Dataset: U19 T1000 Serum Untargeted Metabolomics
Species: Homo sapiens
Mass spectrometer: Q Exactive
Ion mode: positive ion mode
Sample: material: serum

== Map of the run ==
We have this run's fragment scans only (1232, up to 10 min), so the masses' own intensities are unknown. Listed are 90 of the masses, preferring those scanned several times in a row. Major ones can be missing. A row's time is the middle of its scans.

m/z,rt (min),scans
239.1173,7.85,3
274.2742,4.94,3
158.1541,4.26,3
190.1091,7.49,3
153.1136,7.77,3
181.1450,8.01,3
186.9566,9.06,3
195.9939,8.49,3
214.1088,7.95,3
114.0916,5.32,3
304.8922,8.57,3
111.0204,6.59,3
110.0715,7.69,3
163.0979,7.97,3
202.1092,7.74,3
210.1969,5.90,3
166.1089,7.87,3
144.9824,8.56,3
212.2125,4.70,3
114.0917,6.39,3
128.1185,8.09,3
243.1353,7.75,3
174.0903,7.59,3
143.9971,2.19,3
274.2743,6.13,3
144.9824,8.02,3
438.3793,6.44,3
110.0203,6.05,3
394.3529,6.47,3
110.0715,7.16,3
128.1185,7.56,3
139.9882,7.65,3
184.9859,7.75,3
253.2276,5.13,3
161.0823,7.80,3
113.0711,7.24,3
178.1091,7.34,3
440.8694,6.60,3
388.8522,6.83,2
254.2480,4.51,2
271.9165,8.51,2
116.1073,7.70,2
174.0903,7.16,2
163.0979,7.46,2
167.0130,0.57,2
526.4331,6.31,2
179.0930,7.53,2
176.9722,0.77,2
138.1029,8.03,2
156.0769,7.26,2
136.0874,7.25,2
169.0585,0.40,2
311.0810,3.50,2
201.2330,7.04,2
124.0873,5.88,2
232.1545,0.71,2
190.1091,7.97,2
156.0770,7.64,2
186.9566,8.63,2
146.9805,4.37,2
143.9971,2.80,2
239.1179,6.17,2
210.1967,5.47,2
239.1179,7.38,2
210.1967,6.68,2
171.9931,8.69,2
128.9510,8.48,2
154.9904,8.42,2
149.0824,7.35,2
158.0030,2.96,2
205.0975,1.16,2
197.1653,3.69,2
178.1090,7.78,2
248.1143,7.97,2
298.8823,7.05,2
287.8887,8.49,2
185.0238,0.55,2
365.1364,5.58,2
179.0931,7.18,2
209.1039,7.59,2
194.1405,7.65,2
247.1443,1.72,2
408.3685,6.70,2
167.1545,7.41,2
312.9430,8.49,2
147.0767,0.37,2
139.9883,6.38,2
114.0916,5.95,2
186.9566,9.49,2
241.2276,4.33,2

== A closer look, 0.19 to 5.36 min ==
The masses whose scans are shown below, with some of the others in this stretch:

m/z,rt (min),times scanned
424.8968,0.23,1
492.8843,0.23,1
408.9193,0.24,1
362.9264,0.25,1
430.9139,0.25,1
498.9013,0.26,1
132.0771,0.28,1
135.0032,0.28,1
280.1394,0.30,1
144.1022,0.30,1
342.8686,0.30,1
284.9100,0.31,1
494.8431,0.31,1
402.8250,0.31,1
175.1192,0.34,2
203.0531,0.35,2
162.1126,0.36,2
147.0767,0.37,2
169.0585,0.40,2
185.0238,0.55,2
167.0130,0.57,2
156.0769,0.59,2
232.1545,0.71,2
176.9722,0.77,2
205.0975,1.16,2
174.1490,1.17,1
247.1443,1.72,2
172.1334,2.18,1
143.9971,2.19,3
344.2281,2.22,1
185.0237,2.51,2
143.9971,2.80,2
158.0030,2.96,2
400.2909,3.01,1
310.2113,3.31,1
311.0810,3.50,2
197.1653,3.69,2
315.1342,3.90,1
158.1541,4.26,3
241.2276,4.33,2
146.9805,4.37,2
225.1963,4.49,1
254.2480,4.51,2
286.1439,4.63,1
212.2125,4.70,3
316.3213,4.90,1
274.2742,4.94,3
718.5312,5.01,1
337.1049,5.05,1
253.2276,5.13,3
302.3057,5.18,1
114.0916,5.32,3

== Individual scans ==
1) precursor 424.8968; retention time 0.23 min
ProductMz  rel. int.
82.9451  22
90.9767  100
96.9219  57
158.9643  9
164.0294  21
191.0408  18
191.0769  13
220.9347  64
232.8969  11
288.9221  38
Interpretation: Likely inorganic or metal-containing ion. Estimated probability 0.80.

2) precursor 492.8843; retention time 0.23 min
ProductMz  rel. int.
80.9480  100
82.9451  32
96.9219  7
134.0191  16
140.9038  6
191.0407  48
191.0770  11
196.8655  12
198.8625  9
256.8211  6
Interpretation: Likely inorganic or metal-containing ion. Estimated probability 0.80.

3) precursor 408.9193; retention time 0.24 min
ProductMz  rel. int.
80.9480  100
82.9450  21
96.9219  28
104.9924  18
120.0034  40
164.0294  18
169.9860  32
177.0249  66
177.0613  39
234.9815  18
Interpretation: Likely inorganic or metal-containing ion. This scan alone may not settle the call. Estimated probability 0.78.

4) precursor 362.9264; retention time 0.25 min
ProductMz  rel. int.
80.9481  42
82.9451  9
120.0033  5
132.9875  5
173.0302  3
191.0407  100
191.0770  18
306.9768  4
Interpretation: Likely salt cluster ion. This scan alone may not settle the call. Estimated probability 0.78.

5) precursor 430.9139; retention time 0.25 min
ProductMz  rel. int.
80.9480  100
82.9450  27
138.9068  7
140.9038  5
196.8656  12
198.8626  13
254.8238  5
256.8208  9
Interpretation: Likely salt cluster ion. Estimated probability 0.80.

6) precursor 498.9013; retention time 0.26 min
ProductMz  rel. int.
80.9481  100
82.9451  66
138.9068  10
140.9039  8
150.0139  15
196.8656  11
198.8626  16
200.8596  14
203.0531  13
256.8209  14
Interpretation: Likely salt cluster ion. Estimated probability 0.80.

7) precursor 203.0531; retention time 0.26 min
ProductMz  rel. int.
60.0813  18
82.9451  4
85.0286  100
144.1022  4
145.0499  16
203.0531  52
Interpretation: Best ion formula, uncertain: C6H12NaO6+. Estimated probability 0.52.

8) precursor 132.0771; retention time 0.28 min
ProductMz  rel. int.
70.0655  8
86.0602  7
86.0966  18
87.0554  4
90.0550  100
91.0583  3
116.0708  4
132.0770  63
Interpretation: Likely Creatine, CN(CC(=O)O)C(=N)N (C4H9N3O2, [M+H]+). Estimated probability 0.89. Likely class: Carboxylic acids and derivatives.
Ranked candidates for C4H9N3O2 [M+H]+:
- Creatine, CN(CC(=O)O)C(=N)N (0.89)
- something else (0.11)

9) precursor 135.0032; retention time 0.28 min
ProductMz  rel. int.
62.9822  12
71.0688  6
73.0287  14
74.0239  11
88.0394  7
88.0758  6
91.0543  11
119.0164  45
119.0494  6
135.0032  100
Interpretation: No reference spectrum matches. Formula: undetermined.

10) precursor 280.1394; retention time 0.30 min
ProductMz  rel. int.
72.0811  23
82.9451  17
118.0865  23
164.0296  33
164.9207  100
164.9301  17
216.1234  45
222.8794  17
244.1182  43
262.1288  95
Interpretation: Likely formula C11H21NO7 ([M+H]+, ion C11H22NO7+). Estimated probability 0.99. Likely class: Carboxylic acids and derivatives.
Ranked candidates for C11H21NO7 [M+H]+:
- N-(1-deoxy-fructopyranos-1-yl)-valine betaine, CC(C)C(NCC1(O)OCC(O)C(O)C1O)C(=O)O (0.16)
- N-(1-Deoxy-1-fructosyl)valine, CC(C)C(NCC1(O)OC(CO)C(O)C1O)C(=O)O (0.13)
- CC(C)C(NCC(=O)C(O)C(O)C(O)CO)C(=O)O (0.11)
- something else (0.60)

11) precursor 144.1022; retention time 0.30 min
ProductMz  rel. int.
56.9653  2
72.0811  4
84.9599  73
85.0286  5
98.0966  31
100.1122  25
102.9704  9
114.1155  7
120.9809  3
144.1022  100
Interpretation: Ion formula C7H14NO2+; adduct and structure open.

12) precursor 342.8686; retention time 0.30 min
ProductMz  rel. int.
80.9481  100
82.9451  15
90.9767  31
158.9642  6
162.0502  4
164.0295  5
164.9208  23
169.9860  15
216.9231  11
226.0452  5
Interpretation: Likely inorganic or metal-containing ion. Estimated probability 0.80.

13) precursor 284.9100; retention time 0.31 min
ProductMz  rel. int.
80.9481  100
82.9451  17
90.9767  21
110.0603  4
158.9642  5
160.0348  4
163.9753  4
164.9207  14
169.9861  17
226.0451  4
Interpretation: Likely inorganic or metal-containing ion. Estimated probability 0.80.

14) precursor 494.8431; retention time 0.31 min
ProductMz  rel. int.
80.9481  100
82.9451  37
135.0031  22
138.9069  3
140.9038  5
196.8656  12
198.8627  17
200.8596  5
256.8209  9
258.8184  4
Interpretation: Likely inorganic or metal-containing ion. Estimated probability 0.80.

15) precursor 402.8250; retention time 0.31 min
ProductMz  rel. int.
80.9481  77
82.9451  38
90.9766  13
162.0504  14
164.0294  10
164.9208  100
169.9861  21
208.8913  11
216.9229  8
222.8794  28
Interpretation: Likely inorganic or metal-containing ion. Estimated probability 0.80.

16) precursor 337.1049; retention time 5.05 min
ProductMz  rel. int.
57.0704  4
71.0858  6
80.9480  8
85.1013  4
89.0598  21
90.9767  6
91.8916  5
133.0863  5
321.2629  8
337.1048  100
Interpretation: Best ion formula, uncertain: C18H18NaO5+. Another ion of the same compound would help confirm this.

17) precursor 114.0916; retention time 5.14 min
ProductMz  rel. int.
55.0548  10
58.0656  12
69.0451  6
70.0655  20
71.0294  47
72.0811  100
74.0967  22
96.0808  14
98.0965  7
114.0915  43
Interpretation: Likely formula C6H11NO ([M+H]+, ion C6H12NO+). Estimated probability 0.87.
Ranked candidates for C6H11NO [M+H]+:
- 3-iminohexan-2-one, CCCC(=N)C(C)=O (0.08)
- 2-Acetylpyrrolidine, CC(=O)C1CCCN1 (0.05)
- 5-iminohexan-2-one, CC(=N)CCC(C)=O (0.03)
- something else (0.84)

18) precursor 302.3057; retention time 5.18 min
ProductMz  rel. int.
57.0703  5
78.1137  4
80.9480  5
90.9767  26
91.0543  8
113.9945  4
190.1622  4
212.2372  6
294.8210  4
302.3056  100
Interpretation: Best ion formula, uncertain: C18H40NO2+. This scan alone may not settle the call.

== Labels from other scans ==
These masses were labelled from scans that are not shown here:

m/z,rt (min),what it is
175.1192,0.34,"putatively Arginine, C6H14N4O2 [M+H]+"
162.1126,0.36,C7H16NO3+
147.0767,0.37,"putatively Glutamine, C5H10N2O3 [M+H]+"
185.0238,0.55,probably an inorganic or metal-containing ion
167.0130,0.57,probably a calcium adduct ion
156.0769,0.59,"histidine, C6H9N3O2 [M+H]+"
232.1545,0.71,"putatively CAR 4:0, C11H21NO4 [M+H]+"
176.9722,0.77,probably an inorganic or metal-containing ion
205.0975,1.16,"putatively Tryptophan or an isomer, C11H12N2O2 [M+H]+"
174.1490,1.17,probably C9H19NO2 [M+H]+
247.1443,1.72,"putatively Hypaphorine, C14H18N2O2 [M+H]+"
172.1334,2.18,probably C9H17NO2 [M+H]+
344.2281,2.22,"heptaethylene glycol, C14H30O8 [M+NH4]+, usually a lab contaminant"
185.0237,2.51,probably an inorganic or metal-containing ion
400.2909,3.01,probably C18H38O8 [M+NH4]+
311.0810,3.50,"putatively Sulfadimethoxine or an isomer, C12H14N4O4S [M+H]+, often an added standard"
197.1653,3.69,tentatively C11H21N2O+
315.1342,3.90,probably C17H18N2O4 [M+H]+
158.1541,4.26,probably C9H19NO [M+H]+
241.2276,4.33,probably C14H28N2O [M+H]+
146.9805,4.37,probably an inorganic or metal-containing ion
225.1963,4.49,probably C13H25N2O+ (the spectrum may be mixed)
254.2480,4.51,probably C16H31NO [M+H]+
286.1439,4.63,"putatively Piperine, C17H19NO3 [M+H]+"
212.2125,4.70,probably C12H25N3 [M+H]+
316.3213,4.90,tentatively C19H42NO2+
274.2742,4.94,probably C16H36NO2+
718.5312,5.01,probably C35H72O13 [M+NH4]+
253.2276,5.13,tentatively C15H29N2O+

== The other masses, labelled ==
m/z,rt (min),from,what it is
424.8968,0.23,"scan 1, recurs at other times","probably an inorganic or metal-containing ion (perhaps background, or a peak's tail)"
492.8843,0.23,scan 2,probably an inorganic or metal-containing ion
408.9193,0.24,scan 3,probably an inorganic or metal-containing ion
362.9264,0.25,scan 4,probably a salt cluster ion
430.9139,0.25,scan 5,probably a salt cluster ion
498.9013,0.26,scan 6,probably a salt cluster ion
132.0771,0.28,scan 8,"likely Creatine, C4H9N3O2 [M+H]+"
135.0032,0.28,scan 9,not assigned
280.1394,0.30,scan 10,probably C11H21NO7 [M+H]+
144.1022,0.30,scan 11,probably C7H14NO2+
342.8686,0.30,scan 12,probably an inorganic or metal-containing ion
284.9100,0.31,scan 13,probably an inorganic or metal-containing ion
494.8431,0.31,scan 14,probably an inorganic or metal-containing ion
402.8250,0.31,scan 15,probably an inorganic or metal-containing ion
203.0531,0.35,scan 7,tentatively C6H12NaO6+
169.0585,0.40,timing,probably [M+Na]+ of the molecule that gives 147.0767 (putatively Glutamine)
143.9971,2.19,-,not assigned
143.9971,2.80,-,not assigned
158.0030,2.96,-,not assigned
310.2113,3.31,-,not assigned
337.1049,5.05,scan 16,tentatively C18H18NaO5+
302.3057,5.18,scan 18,tentatively C18H40NO2+
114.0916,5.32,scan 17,probably C6H11NO [M+H]+

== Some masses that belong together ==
- At 0.37 min, 2 masses probably come from one molecule, putatively Glutamine (C5H10N2O3): 147.0767 [M+H]+ and 169.0585 [M+Na]+.